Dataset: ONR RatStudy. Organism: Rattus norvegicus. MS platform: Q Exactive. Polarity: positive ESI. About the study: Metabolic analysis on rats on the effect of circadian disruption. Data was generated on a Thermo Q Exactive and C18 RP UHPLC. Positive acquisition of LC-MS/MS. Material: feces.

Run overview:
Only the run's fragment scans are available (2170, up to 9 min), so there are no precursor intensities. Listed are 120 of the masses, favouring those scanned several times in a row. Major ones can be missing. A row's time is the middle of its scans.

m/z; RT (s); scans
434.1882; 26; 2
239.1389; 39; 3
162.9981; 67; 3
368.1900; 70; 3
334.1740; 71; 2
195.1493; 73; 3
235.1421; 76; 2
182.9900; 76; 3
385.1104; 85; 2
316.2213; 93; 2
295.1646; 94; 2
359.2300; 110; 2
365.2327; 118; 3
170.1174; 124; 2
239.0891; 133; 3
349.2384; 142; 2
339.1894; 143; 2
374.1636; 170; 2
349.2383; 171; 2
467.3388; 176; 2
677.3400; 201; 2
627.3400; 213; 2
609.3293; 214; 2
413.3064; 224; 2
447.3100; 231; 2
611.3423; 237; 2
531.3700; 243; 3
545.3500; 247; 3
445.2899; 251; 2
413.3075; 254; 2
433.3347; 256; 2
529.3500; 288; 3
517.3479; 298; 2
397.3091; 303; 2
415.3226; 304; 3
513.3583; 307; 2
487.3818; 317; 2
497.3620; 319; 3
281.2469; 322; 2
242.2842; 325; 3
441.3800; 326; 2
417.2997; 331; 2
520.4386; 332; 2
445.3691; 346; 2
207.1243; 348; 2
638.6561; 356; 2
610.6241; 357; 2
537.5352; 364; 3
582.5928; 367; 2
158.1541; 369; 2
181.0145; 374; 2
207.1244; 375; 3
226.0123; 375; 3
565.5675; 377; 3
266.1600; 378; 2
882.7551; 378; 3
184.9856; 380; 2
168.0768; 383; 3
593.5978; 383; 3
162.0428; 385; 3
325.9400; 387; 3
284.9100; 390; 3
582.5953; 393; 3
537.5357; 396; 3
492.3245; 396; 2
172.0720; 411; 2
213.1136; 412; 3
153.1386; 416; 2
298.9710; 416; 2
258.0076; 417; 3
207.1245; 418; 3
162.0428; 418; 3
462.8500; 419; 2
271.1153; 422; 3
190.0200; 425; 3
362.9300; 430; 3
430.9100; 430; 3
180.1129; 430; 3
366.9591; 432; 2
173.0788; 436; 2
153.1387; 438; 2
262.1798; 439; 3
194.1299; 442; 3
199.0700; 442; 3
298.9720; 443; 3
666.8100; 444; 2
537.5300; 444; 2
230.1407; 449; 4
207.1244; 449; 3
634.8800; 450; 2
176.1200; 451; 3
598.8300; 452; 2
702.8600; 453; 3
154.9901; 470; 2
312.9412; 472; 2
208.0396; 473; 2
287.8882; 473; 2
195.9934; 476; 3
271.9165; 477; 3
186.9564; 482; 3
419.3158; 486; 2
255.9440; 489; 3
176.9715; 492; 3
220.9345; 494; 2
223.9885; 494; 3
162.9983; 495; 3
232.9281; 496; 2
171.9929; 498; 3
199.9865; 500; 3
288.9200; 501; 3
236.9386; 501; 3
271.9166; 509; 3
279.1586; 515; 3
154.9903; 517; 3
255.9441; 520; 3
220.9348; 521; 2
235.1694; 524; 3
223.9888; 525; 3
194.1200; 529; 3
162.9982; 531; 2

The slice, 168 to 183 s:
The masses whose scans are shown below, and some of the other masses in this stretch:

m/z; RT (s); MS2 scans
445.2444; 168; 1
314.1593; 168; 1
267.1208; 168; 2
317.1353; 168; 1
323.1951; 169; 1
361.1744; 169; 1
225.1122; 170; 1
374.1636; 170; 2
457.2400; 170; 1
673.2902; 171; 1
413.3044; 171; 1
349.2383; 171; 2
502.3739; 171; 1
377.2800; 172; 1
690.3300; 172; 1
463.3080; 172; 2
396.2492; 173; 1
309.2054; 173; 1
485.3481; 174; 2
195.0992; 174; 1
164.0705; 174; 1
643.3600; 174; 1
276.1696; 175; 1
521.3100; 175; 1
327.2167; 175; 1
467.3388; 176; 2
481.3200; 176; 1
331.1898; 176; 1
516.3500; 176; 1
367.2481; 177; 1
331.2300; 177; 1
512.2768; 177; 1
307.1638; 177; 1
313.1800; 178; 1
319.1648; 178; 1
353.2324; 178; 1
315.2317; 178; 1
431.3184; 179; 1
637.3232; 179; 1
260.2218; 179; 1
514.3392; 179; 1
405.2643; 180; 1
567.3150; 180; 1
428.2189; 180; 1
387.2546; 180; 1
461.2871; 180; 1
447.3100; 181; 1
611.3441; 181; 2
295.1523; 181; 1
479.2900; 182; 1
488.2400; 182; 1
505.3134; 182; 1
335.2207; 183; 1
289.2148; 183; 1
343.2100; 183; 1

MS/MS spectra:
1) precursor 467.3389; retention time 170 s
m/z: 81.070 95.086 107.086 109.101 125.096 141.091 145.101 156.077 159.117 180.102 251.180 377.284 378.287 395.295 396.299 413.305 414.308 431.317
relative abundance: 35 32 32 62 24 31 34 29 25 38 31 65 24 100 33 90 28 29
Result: C27H47O6+; most likely C27H46O6 as [M+H]+. No structure assigned. Estimated probability 0.94.

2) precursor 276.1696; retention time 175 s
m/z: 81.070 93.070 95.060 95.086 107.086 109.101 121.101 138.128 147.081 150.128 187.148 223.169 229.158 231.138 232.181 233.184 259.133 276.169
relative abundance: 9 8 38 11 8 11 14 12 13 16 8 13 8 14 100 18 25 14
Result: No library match. No formula scored well. Neutral losses: CO2 to 232.181. By mass alone: 150.128 C10H16N+, 138.128 C9H16N+, 121.101 C9H13+, 109.101 C8H13+, 95.060 C5H7N2+.

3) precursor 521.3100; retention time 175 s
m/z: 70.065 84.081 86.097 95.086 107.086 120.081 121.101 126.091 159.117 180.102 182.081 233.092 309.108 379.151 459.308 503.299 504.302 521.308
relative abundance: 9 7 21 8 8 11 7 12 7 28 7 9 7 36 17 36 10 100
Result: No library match. Candidate ion formulas, none certain: C30H41N4O4+ 0.10. Neutral losses: H2O to 503.299. By mass alone: 120.081 C8H10N+, 107.086 C8H11+, 95.086 C7H11+, 86.097 C5H12N+, 70.065 C4H8N+.

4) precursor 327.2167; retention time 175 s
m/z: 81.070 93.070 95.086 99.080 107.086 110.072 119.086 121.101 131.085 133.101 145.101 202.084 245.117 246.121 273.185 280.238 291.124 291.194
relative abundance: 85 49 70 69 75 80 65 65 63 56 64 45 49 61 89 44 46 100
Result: Tentative composition C18H31O5+. Estimated probability 0.76.

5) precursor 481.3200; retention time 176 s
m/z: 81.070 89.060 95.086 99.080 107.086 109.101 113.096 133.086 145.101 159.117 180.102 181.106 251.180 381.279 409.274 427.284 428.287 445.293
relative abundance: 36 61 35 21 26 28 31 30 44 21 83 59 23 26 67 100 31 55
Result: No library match. No formula scored well. By mass alone: 145.101 C11H13+, 109.101 C8H13+, 95.086 C7H11+, 89.060 C4H9O2+, 81.070 C6H9+.

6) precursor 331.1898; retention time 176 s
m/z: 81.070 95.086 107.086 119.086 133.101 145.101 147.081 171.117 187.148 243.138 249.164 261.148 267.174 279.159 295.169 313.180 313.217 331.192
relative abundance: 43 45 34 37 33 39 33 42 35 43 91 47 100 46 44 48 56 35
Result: Ion formula C20H27O4+; adduct and structure open. Estimated probability 1.00.

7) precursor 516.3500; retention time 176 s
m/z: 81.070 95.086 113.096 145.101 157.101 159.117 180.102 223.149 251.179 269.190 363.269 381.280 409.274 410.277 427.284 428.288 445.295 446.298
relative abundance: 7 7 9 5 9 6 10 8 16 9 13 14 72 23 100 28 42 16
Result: C27H50NO8+; most likely C27H46O8 as [M+NH4]+. No structure assigned. Estimated probability 0.87.

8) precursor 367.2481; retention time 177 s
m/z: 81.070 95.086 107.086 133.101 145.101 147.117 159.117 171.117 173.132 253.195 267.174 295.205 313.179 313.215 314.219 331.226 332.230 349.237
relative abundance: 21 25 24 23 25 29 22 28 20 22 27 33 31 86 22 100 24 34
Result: C21H35O5+; most likely C21H34O5 as [M+H]+. No structure assigned. Estimated probability 0.95.
Structure candidates for C21H34O5 [M+H]+, most likely first: 0.36 Cortolone, CC12CCC(O)CC1CCC1C2C(=O)CC2(C)C1CCC2(O)C(O)CO; 0.03 CC12CC(=O)C3C(CCC4C(O)C(O)CCC43C)C1CCC2C(O)CO (in silico); 0.61 other

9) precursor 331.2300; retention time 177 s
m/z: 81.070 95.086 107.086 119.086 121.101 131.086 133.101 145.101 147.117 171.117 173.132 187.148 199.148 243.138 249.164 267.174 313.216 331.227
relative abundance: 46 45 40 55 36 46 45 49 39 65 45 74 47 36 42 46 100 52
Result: Tentative composition C21H31O3+. Estimated probability 0.80.

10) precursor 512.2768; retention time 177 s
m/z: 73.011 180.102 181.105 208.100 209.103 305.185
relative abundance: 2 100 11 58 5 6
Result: Tentative composition C25H42N3O6S+. Estimated probability 0.50.

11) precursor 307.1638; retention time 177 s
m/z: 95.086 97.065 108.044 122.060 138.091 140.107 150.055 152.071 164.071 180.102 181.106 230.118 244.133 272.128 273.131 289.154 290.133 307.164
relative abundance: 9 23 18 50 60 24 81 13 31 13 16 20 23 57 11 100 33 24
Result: Ion formula C16H23N2O4+; adduct and structure open. Estimated probability 0.98.

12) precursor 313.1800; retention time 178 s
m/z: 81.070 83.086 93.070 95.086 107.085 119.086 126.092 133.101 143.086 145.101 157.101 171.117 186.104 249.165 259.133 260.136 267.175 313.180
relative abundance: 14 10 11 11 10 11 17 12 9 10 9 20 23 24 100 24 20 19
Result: Ion formula C20H25O3+; adduct and structure open. Estimated probability 1.00.

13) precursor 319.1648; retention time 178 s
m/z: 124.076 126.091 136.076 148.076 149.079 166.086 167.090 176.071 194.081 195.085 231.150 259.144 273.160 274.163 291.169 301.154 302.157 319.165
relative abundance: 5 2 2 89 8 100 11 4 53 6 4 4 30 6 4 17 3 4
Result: C17H23N2O4+; most likely C17H22N2O4 as [M+H]+. No structure assigned. Estimated probability 0.86.

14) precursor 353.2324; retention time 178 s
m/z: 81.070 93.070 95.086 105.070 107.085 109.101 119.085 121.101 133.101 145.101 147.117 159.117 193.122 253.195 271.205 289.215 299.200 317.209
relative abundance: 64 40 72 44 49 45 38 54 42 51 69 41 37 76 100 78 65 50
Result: C20H33O5+; most likely C20H32O5 as [M+H]+. No structure assigned. Estimated probability 0.96.

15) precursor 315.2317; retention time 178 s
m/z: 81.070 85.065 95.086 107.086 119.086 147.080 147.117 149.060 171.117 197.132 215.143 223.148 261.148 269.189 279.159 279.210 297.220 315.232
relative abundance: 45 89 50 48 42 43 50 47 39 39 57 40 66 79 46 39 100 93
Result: Ion formula C21H31O2+; adduct and structure open. Estimated probability 1.00.
Structure candidates, most likely first: 0.09 7-Dehydropregnenolone, CC(=O)C1CCC2C3=CC=C4CC(O)CCC4(C)C3CCC12C as [M+H]+; 0.09 Alfaxalone, CC(=O)C1CCC2C3CCC4CC(O)CCC4(C)C3C(=O)CC12C as [M+H-H2O]+; 0.82 other

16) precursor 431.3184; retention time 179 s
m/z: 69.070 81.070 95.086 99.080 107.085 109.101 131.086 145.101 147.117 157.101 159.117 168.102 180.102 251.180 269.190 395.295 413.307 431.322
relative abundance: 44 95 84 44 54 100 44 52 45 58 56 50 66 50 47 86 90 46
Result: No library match. No formula scored well. Neutral losses: H2O to 413.307. By mass alone: 159.117 C12H15+, 157.101 C12H13+, 109.101 C8H13+, 95.086 C7H11+, 81.070 C6H9+.

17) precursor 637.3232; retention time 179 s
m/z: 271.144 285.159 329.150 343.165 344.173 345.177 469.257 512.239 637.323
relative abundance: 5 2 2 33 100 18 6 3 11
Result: Tentative composition C34H45N4O8+. This ion alone may not settle the call. Estimated probability 0.59.

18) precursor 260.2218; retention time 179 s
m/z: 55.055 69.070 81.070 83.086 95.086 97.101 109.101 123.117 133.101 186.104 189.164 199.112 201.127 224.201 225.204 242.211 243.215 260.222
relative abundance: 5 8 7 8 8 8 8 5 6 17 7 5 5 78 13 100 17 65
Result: C14H30NO3+; most likely C14H29NO3 as [M+H]+. No structure assigned. Estimated probability 0.98.

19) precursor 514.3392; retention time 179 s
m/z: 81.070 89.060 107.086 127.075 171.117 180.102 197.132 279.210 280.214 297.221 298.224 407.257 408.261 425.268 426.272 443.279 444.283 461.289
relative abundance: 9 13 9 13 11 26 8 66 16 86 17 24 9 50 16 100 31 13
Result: Tentative composition C27H48NO8+. Estimated probability 0.78.

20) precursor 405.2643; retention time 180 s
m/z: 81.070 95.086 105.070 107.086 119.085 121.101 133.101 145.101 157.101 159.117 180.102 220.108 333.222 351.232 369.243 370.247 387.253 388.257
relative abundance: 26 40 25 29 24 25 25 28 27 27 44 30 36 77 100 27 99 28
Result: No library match. No formula scored well. Neutral losses: H2O to 387.253, 2 H2O to 369.243, 3 H2O to 351.232. By mass alone: 159.117 C12H15+, 157.101 C12H13+, 145.101 C11H13+, 107.086 C8H11+, 95.086 C7H11+.

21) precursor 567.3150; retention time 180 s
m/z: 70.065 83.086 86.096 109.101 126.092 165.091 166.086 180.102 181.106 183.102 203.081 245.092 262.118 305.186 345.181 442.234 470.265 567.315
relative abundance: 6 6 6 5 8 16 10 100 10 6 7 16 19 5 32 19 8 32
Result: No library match. No formula scored well. By mass alone: 126.092 C7H12NO+, 109.101 C8H13+, 86.096 C5H12N+, 83.086 C6H11+, 70.065 C4H8N+.

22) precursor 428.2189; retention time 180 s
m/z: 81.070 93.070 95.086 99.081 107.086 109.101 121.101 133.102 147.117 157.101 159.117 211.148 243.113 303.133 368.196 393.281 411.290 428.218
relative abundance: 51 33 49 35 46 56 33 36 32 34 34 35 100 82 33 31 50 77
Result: Tentative composition C23H30N3O5+. This ion alone may not settle the call. Estimated probability 0.75.

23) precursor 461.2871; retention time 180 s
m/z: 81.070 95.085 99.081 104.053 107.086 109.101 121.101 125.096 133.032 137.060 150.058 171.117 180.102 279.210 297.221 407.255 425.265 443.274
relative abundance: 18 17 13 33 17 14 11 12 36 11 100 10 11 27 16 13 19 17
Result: Tentative composition C27H41O6+. This scan alone may not settle the call.

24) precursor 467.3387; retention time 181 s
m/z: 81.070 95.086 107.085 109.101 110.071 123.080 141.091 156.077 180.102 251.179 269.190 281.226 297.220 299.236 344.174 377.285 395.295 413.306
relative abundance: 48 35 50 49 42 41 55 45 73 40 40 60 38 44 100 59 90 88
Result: C27H47O6+; most likely C27H46O6 as [M+H]+. No structure assigned. Estimated probability 0.92.

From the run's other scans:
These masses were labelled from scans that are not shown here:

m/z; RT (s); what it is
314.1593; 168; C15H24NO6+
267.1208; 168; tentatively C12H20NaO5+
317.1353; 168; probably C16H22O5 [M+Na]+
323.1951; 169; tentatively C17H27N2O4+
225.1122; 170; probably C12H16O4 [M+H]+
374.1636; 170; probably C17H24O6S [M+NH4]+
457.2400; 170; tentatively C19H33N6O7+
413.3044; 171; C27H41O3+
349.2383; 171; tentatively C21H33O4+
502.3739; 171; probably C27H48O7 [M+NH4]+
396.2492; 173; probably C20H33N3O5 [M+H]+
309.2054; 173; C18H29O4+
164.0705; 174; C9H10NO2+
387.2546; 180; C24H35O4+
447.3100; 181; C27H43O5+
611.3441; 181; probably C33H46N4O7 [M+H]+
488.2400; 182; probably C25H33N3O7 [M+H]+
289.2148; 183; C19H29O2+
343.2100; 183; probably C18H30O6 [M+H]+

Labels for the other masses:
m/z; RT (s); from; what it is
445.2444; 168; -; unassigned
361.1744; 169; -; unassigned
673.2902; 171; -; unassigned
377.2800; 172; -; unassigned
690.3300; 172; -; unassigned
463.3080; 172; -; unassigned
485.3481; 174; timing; probably [M+H]+ of the molecule that gives 502.3739 (C27H48O7)
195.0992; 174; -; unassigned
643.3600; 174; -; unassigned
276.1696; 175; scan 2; unassigned
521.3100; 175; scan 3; unassigned
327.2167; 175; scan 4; tentatively C18H31O5+
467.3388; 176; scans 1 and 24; probably C27H46O6 [M+H]+
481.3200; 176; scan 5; unassigned
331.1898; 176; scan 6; C20H27O4+
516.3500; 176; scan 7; probably C27H46O8 [M+NH4]+
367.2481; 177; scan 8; probably C21H34O5 [M+H]+
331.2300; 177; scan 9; tentatively C21H31O3+
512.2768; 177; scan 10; tentatively C25H42N3O6S+
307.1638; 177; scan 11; C16H23N2O4+
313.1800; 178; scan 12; C20H25O3+
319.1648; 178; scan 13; probably C17H22N2O4 [M+H]+
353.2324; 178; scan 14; probably C20H32O5 [M+H]+
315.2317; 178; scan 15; C21H31O2+
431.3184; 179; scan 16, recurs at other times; unassigned (perhaps background, or a peak's tail)
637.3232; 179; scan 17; tentatively C34H45N4O8+
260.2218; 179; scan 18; probably C14H29NO3 [M+H]+
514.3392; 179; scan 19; tentatively C27H48NO8+
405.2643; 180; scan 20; unassigned
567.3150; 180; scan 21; unassigned
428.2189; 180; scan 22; tentatively C23H30N3O5+
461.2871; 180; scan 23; tentatively C27H41O6+
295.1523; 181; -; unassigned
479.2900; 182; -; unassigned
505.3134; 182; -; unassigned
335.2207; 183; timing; probably [M+H-H2O]+ of the molecule that gives 353.2324 (C20H32O5)

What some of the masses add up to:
- At 171 s, 2 masses probably come from one molecule, C27H48O7: 502.3739 [M+NH4]+ and 485.3481 [M+H]+.
- At 178 s, 2 masses probably come from one molecule, C20H32O5: 353.2324 [M+H]+ and 335.2207 [M+H-H2O]+.